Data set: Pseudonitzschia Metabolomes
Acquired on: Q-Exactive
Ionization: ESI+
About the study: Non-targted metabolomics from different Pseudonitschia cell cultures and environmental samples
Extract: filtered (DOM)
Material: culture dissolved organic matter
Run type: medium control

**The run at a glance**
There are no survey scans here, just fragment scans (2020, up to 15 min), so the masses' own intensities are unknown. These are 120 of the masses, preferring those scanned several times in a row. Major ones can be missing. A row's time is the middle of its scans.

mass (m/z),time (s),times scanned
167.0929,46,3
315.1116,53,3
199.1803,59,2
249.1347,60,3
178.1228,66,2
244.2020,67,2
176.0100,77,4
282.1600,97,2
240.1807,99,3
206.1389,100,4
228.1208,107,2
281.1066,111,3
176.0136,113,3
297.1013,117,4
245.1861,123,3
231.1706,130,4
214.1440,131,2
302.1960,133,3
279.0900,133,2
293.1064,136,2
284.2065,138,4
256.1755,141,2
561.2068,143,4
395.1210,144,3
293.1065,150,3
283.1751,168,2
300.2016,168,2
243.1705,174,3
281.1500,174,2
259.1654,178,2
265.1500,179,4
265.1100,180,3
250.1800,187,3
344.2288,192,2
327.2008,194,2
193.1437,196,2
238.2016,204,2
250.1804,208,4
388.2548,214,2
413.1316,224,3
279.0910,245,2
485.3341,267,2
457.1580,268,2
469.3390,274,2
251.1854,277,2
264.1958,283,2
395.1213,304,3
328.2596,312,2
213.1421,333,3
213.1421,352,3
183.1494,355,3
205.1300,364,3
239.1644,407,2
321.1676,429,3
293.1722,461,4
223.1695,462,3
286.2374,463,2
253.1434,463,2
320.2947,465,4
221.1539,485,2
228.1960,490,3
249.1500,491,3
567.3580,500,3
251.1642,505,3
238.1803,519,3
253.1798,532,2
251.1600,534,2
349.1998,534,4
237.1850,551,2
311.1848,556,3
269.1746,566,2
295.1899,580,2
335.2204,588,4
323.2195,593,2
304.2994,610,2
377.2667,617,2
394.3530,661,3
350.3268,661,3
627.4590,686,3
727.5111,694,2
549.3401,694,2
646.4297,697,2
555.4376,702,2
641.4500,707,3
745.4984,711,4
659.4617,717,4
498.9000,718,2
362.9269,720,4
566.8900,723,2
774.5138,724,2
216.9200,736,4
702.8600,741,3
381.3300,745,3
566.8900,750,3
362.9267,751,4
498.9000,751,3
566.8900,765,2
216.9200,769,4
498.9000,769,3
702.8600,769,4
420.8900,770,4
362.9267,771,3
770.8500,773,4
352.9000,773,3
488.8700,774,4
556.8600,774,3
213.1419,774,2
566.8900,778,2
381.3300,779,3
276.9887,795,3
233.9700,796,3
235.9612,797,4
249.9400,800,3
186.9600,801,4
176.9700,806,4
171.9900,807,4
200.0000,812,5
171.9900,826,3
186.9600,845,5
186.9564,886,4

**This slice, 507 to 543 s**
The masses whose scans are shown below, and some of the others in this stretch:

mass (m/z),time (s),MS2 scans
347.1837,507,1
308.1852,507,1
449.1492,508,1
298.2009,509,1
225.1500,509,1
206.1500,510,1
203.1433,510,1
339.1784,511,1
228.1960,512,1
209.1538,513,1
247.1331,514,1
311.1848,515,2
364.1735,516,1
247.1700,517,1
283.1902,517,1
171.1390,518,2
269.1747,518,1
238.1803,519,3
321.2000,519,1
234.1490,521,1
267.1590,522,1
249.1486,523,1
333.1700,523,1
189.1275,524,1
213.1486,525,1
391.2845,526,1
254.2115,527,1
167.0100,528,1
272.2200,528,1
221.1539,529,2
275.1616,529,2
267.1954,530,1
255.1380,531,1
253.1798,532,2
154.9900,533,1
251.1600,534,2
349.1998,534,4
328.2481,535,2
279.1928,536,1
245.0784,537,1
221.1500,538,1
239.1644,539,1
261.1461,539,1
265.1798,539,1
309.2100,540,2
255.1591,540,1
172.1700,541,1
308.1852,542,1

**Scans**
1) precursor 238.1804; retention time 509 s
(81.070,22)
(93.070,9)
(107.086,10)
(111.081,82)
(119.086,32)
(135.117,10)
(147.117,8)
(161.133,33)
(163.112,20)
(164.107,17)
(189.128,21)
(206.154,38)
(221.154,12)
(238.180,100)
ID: The ion is C14H24NO2+.
Peak assignments: 81.070 C6H9+; 93.070 C7H9+; 107.086 C8H11+; 111.081 C7H11O+; 119.086 C9H11+; 135.117 C10H15+; 147.117 C11H15+ (C3H9NO2 lost); 161.133 C12H17+ (C2H7NO2 lost); 163.112 C11H15O+ (C3H9NO lost); 164.107 C10H14NO+ (C4H10O lost); 189.128 C13H17O+; 206.154 C13H20NO+ (CH4O lost); 221.154 C14H21O2+ (NH3 lost); 238.180 C14H24NO2+ precursor

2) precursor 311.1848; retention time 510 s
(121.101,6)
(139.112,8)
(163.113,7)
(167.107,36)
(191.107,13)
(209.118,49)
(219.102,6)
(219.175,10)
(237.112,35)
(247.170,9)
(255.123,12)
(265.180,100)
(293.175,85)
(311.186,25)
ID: C17H27O5+; most likely C17H26O5 as [M+H]+. No structure assigned.
Peak assignments: 121.101 C9H13+; 139.112 C9H15O+; 163.113 C11H15O+; 167.107 C10H15O2+; 191.107 C12H15O2+; 209.118 C12H17O3+; 219.175 C15H23O+ (C2H4O4 lost); 237.112 C13H17O4+ (C4H10O lost); 247.170 C16H23O2+ (CH2O2 + H2O lost); 255.123 C13H19O5+ (C4H8 lost); 265.180 C16H25O3+ (CH2O2 lost); 293.175 C17H25O4+ (H2O lost); 311.186 C17H27O5+ precursor

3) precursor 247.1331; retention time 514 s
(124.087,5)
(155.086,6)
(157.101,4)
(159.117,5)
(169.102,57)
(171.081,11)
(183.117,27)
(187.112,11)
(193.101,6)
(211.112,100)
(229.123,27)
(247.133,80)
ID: The ion is C15H19O3+.
Peak assignments: 155.086 C12H11+ (C3H8O3 lost); 157.101 C12H13+ (C3H6O3 lost); 159.117 C12H15+ (C3H4O3 lost); 169.102 C13H13+ (C2H6O3 lost); 171.081 C12H11O+ (C3H8O2 lost); 183.117 C14H15+ (CH2O2 + H2O lost); 187.112 C13H15O+ (C2H4O2 lost); 193.101 C15H13+ (3 H2O lost); 211.112 C15H15O+ (2 H2O lost); 229.123 C15H17O2+ (H2O lost); 247.133 C15H19O3+ precursor

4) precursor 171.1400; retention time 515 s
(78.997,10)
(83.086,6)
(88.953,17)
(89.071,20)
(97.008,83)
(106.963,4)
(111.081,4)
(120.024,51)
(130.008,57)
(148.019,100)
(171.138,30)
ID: Low-mass fragments fit 83.086 C6H11+.

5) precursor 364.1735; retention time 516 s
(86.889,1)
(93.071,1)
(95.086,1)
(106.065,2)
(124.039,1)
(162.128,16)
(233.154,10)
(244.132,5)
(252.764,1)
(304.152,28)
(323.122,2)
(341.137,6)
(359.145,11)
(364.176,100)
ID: Ion formula probably C17H27NNaO6+. This scan alone may not settle the call.
Peak assignments: 93.071 C7H9+; 95.086 C7H11+; 106.065 C7H8N+; 124.039 C6H6NO2+; 162.128 C11H16N+; 233.154 C15H21O2+; 304.152 C15H23NNaO4+ (C2H4O2 lost); 364.176 C17H27NNaO6+ precursor

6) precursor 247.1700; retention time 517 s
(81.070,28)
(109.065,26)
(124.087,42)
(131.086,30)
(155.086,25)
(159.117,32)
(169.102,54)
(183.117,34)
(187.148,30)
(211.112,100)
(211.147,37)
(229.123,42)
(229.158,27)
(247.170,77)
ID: The ion is C16H23O2+.
Peak assignments: 81.070 C6H9+; 109.065 C7H9O+; 131.086 C10H11+; 159.117 C12H15+ (C4H8O2 lost); 169.102 C13H13+; 183.117 C14H15+; 187.148 C14H19+ (C2H4O2 lost); 211.147 C16H19+ (2 H2O lost); 229.158 C16H21O+ (H2O lost); 247.170 C16H23O2+ precursor

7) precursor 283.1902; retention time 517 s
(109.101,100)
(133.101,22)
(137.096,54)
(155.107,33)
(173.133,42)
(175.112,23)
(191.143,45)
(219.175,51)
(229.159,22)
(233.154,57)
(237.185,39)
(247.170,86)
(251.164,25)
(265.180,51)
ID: The ion is C16H27O4+.
Peak assignments: 109.101 C8H13+; 133.101 C10H13+; 137.096 C9H13O+; 155.107 C9H15O2+; 173.133 C13H17+; 191.143 C13H19O+ (C3H8O3 lost); 219.175 C15H23O+ (CH2O2 + H2O lost); 229.159 C16H21O+ (3 H2O lost); 233.154 C15H21O2+; 237.185 C15H25O2+ (CH2O2 lost); 247.170 C16H23O2+ (2 H2O lost); 251.164 C15H23O3+ (CH4O lost); 265.180 C16H25O3+ (H2O lost)

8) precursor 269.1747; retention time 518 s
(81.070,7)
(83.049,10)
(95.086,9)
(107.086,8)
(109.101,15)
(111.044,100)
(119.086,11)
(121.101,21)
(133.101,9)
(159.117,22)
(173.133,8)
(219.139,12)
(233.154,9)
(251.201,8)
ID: C15H25O4+; most likely C15H24O4 as [M+H]+. No structure assigned.
Peak assignments: 81.070 C6H9+; 83.049 C5H7O+; 95.086 C7H11+; 107.086 C8H11+; 109.101 C8H13+; 111.044 C6H7O2+; 119.086 C9H11+; 121.101 C9H13+; 133.101 C10H13+; 159.117 C12H15+; 173.133 C13H17+; 219.139 C14H19O2+; 233.154 C15H21O2+ (2 H2O lost)

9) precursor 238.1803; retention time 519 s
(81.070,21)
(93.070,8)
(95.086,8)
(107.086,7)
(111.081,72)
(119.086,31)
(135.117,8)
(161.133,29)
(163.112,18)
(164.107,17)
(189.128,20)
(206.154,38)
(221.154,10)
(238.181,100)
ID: The ion is C14H24NO2+.
Peak assignments: 81.070 C6H9+; 93.070 C7H9+; 95.086 C7H11+; 107.086 C8H11+; 111.081 C7H11O+; 119.086 C9H11+; 135.117 C10H15+; 161.133 C12H17+ (C2H7NO2 lost); 163.112 C11H15O+ (C3H9NO lost); 164.107 C10H14NO+ (C4H10O lost); 189.128 C13H17O+; 206.154 C13H20NO+ (CH4O lost); 221.154 C14H21O2+ (NH3 lost); 238.181 C14H24NO2+ precursor

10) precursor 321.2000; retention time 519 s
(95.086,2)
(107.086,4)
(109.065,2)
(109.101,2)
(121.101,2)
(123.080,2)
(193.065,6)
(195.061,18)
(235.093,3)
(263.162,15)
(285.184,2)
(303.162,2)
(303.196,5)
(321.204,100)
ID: Low-mass fragments fit 123.080 C8H11O+, 121.101 C9H13+, 109.101 C8H13+, 109.065 C7H9O+, 107.086 C8H11+, 95.086 C7H11+.

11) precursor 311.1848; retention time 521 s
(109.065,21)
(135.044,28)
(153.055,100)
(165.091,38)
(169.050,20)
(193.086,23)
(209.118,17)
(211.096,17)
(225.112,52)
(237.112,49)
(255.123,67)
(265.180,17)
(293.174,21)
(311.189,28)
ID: The ion is C17H27O5+.
Peak assignments: 109.065 C7H9O+; 135.044 C8H7O2+; 153.055 C8H9O3+; 165.091 C10H13O2+; 169.050 C8H9O4+; 193.086 C11H13O3+; 209.118 C12H17O3+; 211.096 C11H15O4+; 225.112 C12H17O4+ (C5H10O lost); 237.112 C13H17O4+ (C4H10O lost); 255.123 C13H19O5+ (C4H8 lost); 265.180 C16H25O3+ (CH2O2 lost); 293.174 C17H25O4+ (H2O lost); 311.189 C17H27O5+ precursor

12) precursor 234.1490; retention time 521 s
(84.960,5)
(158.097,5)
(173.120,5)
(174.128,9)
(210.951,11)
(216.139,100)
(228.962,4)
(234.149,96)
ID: The ion is C14H20NO2+.
Peak assignments: 158.097 C11H12N+ (C3H8O2 lost); 174.128 C12H16N+ (C2H4O2 lost); 216.139 C14H18NO+ (H2O lost); 234.149 C14H20NO2+ precursor

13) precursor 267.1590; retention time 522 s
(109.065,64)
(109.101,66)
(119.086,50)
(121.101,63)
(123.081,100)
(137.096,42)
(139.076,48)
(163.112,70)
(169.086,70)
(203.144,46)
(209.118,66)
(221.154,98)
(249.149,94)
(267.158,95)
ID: The ion is C15H23O4+.
Peak assignments: 109.065 C7H9O+; 109.101 C8H13+; 119.086 C9H11+; 121.101 C9H13+; 123.081 C8H11O+; 137.096 C9H13O+; 139.076 C8H11O2+; 163.112 C11H15O+; 169.086 C9H13O3+ (C6H10O lost); 203.144 C14H19O+ (CH2O2 + H2O lost); 209.118 C12H17O3+ (C3H6O lost); 221.154 C14H21O2+ (CH2O2 lost); 249.149 C15H21O3+ (H2O lost); 267.158 C15H23O4+ precursor
Candidates, with the chance of each: Dihydroartemisinin, CC1CCC2C(C)C(O)OC3OC4(C)CCC1C32OO4 as [M+H-H2O]+, p=0.10; CC1=COC2OC3(C)CCC4C(C)CCC1C24OO3 as [M+H]+, p=0.06; Deoxyartemisinin, CC1CCC2C(C)C(=O)OC3OC4(C)CCC1C32O4 as [M+H]+, p=0.05; other, p=0.79

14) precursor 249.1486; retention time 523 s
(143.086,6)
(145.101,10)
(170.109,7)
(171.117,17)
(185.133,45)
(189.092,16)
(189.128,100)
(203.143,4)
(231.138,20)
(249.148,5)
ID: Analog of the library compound (CC1C(=O)OC2C1CCC1(C)C(=O)C(=O)C(O)C(C)C21); mass difference -31.9898, -O2. Likely C15H20O3, observed as [M+H]+. Most simply two oxygens fewer, position undetermined. The formula is firmer than the structure.
Peak assignments: 143.086 C11H11+; 145.101 C11H13+; 171.117 C13H15+ (C2H6O3 lost); 185.133 C14H17+ (CH2O2 + H2O lost); 189.092 C12H13O2+ (C3H8O lost); 189.128 C13H17O+ (C2H4O2 lost); 203.143 C14H19O+ (CH2O2 lost); 231.138 C15H19O2+ (H2O lost); 249.148 C15H21O3+ precursor

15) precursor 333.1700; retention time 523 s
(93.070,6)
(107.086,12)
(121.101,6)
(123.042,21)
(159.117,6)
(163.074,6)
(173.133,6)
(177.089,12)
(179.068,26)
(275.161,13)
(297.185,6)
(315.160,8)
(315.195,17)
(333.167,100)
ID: Ion formula probably C17H26NaO5+.
Peak assignments: 93.070 C7H9+; 107.086 C8H11+; 121.101 C9H13+; 123.042 C5H8NaO2+; 159.117 C12H15+; 163.074 C8H12NaO2+; 173.133 C13H17+; 177.089 C9H14NaO2+; 179.068 C8H12NaO3+; 275.161 C15H24NaO3+ (C2H2O2 lost); 333.167 C17H26NaO5+ precursor

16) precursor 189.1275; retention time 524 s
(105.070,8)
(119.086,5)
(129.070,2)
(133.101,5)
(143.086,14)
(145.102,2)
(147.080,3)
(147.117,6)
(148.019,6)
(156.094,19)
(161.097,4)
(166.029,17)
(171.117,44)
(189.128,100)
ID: The ion is C13H17O+.
Peak assignments: 105.070 C8H9+ (C5H8O lost); 119.086 C9H11+ (C4H6O lost); 129.070 C10H9+ (C3H8O lost); 133.101 C10H13+ (C3H4O lost); 143.086 C11H11+ (C2H6O lost); 145.102 C11H13+ (C2H4O lost); 147.080 C10H11O+ (C3H6 lost); 147.117 C11H15+ (C2H2O lost); 156.094 C12H12+•; 161.097 C11H13O+ (C2H4 lost); 171.117 C13H15+ (H2O lost); 189.128 C13H17O+ precursor

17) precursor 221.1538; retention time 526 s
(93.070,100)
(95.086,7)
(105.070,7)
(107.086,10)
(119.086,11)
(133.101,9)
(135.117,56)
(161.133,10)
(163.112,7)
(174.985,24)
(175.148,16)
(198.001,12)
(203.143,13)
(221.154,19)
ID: The ion is C14H21O2+.
Peak assignments: 93.070 C7H9+; 95.086 C7H11+; 105.070 C8H9+; 107.086 C8H11+; 119.086 C9H11+; 133.101 C10H13+ (C4H8O2 lost); 135.117 C10H15+ (C4H6O2 lost); 161.133 C12H17+ (C2H4O2 lost); 163.112 C11H15O+ (C3H6O lost); 175.148 C13H19+ (CH2O2 lost); 203.143 C14H19O+ (H2O lost); 221.154 C14H21O2+ precursor

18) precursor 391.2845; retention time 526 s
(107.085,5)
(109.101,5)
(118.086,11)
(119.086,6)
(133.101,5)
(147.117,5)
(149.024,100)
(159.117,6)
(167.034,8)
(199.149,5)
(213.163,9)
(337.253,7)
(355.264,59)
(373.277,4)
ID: The ion is C24H39O4+. Likely class: Steroids and steroid derivatives.
Peak assignments: 107.085 C8H11+; 109.101 C8H13+; 119.086 C9H11+; 133.101 C10H13+; 147.117 C11H15+; 149.024 C8H5O3+; 159.117 C12H15+; 167.034 C8H7O4+; 199.149 C15H19+; 213.163 C16H21+; 337.253 C24H33O+ (3 H2O lost); 355.264 C24H35O2+ (2 H2O lost)

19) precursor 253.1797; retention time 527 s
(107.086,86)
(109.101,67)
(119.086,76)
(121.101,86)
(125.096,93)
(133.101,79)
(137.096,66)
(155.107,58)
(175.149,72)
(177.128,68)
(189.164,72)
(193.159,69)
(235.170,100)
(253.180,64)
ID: The ion is C15H25O3+.
Peak assignments: 107.086 C8H11+; 109.101 C8H13+; 119.086 C9H11+; 121.101 C9H13+; 125.096 C8H13O+; 133.101 C10H13+; 137.096 C9H13O+; 155.107 C9H15O2+ (C6H10O lost); 175.149 C13H19+ (C2H6O3 lost); 177.128 C12H17O+ (C3H8O2 lost); 189.164 C14H21+ (CH2O2 + H2O lost); 193.159 C13H21O+ (C2H4O2 lost); 235.170 C15H23O2+ (H2O lost); 253.180 C15H25O3+ precursor

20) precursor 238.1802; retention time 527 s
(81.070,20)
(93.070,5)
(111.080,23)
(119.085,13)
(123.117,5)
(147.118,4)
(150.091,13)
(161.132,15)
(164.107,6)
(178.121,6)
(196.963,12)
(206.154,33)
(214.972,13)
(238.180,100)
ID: The ion is C14H24NO2+. This scan alone may not settle the call.
Peak assignments: 81.070 C6H9+; 93.070 C7H9+; 111.080 C7H11O+; 119.085 C9H11+; 123.117 C9H15+; 147.118 C11H15+ (C3H9NO2 lost); 150.091 C9H12NO+ (C5H12O lost); 161.132 C12H17+ (C2H7NO2 lost); 164.107 C10H14NO+ (C4H10O lost); 206.154 C13H20NO+ (CH4O lost); 238.180 C14H24NO2+ precursor

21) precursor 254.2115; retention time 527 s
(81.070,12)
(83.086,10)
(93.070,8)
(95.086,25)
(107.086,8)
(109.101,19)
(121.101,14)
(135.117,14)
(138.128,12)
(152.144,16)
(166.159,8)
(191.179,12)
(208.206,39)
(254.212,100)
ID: The ion is C15H28NO2+.
Peak assignments: 81.070 C6H9+; 83.086 C6H11+; 93.070 C7H9+; 95.086 C7H11+; 107.086 C8H11+; 109.101 C8H13+; 121.101 C9H13+; 135.117 C10H15+; 138.128 C9H16N+; 152.144 C10H18N+; 166.159 C11H20N+ (C4H8O2 lost); 191.179 C14H23+ (CH5NO2 lost); 208.206 C14H26N+ (CH2O2 lost); 254.212 C15H28NO2+ precursor

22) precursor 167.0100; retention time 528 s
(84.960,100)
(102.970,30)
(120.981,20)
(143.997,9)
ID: Likely calcium adduct ion: CaC3H8N2O2Na+.

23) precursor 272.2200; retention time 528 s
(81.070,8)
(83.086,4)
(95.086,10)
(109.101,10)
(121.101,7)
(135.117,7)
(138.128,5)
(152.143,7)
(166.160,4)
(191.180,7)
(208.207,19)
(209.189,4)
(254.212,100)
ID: No confident match or formula.

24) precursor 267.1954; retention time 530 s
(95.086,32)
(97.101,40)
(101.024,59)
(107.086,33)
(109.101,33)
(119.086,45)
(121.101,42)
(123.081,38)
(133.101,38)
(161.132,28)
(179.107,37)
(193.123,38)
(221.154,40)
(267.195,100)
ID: The ion is C16H27O3+.
Peak assignments: 95.086 C7H11+; 97.101 C7H13+; 101.024 C4H5O3+; 107.086 C8H11+; 109.101 C8H13+; 119.086 C9H11+; 121.101 C9H13+; 123.081 C8H11O+; 133.101 C10H13+; 161.132 C12H17+; 179.107 C11H15O2+ (C5H12O lost); 193.123 C12H17O2+ (C4H10O lost); 221.154 C14H21O2+ (C2H6O lost); 267.195 C16H27O3+ precursor

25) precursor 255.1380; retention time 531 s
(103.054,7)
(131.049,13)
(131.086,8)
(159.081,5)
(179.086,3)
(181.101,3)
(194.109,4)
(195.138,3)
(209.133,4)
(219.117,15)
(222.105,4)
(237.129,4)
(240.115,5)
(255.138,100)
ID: The ion is C17H19O2+.
Peak assignments: 103.054 C8H7+; 131.049 C9H7O+; 131.086 C10H11+; 159.081 C11H11O+ (C6H8O lost); 179.086 C14H11+ (C3H8O2 lost); 181.101 C14H13+ (C3H6O2 lost); 194.109 C15H14+•; 209.133 C16H17+ (CH2O2 lost); 219.117 C17H15+ (2 H2O lost); 222.105 C16H14O+•; 237.129 C17H17O+ (H2O lost); 240.115 C16H16O2+•; 255.138 C17H19O2+ precursor

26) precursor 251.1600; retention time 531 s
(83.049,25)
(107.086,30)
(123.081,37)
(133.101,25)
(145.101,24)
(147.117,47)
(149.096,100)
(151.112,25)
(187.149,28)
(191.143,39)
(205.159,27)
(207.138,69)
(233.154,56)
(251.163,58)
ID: Low-mass fragments fit 83.049 C5H7O+.

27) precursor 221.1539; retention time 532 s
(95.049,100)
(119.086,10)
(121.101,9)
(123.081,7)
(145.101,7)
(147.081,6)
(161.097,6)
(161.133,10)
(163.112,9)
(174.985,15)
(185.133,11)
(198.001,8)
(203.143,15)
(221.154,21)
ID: The ion is C14H21O2+.
Peak assignments: 95.049 C6H7O+; 119.086 C9H11+; 121.101 C9H13+; 123.081 C8H11O+ (C6H10O lost); 145.101 C11H13+ (C3H8O2 lost); 147.081 C10H11O+ (C4H10O lost); 161.097 C11H13O+ (C3H8O lost); 161.133 C12H17+ (C2H4O2 lost); 163.112 C11H15O+ (C3H6O lost); 185.133 C14H17+ (2 H2O lost); 203.143 C14H19O+ (H2O lost); 221.154 C14H21O2+ precursor

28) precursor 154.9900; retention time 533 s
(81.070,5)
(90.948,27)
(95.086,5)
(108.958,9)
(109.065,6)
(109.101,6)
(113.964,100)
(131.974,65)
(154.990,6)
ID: Likely iron adduct ion: FeC4H7N2O+.

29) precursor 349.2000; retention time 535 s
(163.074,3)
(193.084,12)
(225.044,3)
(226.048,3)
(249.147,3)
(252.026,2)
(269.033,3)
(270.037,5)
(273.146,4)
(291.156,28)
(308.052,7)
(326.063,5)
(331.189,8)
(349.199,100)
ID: C18H30NaO5+; most likely C18H30O5 as [M+Na]+. No structure assigned.
Peak assignments: 163.074 C8H12NaO2+; 193.084 C9H14NaO3+; 249.147 C13H22NaO3+; 273.146 C15H22NaO3+ (C3H8O2 lost); 291.156 C15H24NaO4+ (C3H6O lost); 331.189 C18H28NaO4+ (H2O lost); 349.199 C18H30NaO5+ precursor

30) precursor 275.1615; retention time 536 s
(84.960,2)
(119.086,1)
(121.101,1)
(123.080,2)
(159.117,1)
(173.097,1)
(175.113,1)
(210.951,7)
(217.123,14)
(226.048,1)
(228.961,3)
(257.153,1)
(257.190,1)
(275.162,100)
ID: Ion formula probably C15H24NaO3+. Another ion of the same compound would help confirm this.

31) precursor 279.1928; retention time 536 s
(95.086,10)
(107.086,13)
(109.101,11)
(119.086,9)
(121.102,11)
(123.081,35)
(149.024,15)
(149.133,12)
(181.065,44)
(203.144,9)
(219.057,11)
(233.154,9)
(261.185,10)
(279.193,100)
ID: Low-mass fragments fit 109.101 C8H13+, 95.086 C7H11+.

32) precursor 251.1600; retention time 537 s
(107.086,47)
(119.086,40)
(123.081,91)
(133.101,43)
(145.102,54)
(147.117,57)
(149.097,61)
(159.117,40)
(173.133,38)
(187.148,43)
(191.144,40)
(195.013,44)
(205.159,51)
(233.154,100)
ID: Low-mass fragments fit 173.133 C13H17+, 159.117 C12H15+.

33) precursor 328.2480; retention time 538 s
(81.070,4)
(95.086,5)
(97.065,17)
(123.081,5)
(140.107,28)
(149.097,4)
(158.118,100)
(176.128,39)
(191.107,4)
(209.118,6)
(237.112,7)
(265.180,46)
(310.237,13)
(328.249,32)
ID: Likely CC(C)CC1NC(=O)CCCCCCCC(C)OC(=O)CC1O or a close isomer (C18H33NO4, [M+H]+).
Peak assignments: 81.070 C6H9+; 95.086 C7H11+; 97.065 C6H9O+; 123.081 C8H11O+; 140.107 C8H14NO+; 149.097 C10H13O+; 158.118 C8H16NO2+; 176.128 C8H18NO3+; 265.180 C16H25O3+; 310.237 C18H32NO3+ (H2O lost); 328.249 C18H34NO4+ precursor

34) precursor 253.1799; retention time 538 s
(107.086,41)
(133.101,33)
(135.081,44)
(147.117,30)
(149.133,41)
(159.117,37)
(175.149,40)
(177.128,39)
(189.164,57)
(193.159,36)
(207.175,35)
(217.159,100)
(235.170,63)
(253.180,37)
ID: C15H25O3+; most likely C15H24O3 as [M+H]+. No structure assigned.
Peak assignments: 107.086 C8H11+; 133.101 C10H13+; 135.081 C9H11O+; 147.117 C11H15+; 149.133 C11H17+; 159.117 C12H15+; 175.149 C13H19+ (C2H6O3 lost); 177.128 C12H17O+ (C3H8O2 lost); 189.164 C14H21+ (CH2O2 + H2O lost); 193.159 C13H21O+ (C2H4O2 lost); 207.175 C14H23O+ (CH2O2 lost); 217.159 C15H21O+ (2 H2O lost); 235.170 C15H23O2+ (H2O lost); 253.180 C15H25O3+ precursor

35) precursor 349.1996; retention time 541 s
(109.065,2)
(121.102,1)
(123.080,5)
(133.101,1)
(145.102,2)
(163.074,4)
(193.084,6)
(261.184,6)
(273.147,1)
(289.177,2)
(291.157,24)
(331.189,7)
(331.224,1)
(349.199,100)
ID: Ion formula probably C18H30NaO5+.
Peak assignments: 109.065 C7H9O+; 121.102 C9H13+; 123.080 C8H11O+; 133.101 C10H13+; 145.102 C11H13+; 163.074 C8H12NaO2+; 193.084 C9H14NaO3+; 261.184 C17H25O2+; 273.147 C15H22NaO3+ (C3H8O2 lost); 289.177 C16H26NaO3+ (C2H4O2 lost); 291.157 C15H24NaO4+ (C3H6O lost); 331.189 C18H28NaO4+ (H2O lost); 349.199 C18H30NaO5+ precursor

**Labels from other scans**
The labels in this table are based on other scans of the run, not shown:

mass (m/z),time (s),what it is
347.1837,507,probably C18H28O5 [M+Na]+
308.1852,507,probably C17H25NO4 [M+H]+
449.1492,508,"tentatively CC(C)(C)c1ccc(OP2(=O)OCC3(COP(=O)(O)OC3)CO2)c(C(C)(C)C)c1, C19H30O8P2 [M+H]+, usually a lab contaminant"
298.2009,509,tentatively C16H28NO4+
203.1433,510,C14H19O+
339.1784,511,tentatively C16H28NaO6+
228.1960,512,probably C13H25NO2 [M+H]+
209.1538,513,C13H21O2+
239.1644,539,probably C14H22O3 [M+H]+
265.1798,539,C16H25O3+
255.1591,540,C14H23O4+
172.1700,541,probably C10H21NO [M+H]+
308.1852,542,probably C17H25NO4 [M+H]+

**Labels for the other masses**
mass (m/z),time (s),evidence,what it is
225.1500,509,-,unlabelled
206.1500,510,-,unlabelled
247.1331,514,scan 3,C15H19O3+
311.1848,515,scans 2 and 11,probably C17H26O5 [M+H]+
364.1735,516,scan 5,tentatively C17H27NNaO6+
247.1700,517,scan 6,C16H23O2+
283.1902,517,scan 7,C16H27O4+
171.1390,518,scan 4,unlabelled
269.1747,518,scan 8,probably C15H24O4 [M+H]+
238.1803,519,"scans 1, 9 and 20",C14H24NO2+
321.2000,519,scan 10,unlabelled
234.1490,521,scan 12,C14H20NO2+
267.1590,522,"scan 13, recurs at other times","C15H23O4+ (perhaps background, or a peak's tail)"
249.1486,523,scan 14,probably C15H20O3 [M+H]+
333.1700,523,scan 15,tentatively C17H26NaO5+
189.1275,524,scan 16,C13H17O+
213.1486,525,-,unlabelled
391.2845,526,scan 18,C24H39O4+
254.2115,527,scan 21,C15H28NO2+
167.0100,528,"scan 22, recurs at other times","probably a calcium adduct ion (perhaps background, or a peak's tail)"
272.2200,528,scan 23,unlabelled
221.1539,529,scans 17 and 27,C14H21O2+
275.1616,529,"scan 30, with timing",probably [M+Na]+ of the molecule that gives 253.1798 (C15H24O3)
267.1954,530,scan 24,C16H27O3+
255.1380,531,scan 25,C17H19O2+
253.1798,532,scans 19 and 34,probably C15H24O3 [M+H]+
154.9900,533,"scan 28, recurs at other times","probably an iron adduct ion (perhaps background, or a peak's tail)"
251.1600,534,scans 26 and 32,unlabelled
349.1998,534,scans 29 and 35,probably C18H30O5 [M+Na]+
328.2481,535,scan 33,"likely CC(C)CC1NC(=O)CCCCCCCC(C)OC(=O)CC1O or an isomer, C18H33NO4 [M+H]+"
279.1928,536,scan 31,unlabelled
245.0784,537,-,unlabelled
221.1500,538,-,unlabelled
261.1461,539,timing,probably [M+Na]+ of the molecule that gives 239.1644 (C14H22O3)
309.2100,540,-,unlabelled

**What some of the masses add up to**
- At 532 s, 2 masses probably come from one molecule, C15H24O3: 253.1798 [M+H]+ and 275.1616 [M+Na]+.
- At 539 s, 2 masses probably come from one molecule, C14H22O3: 239.1644 [M+H]+ and 261.1461 [M+Na]+.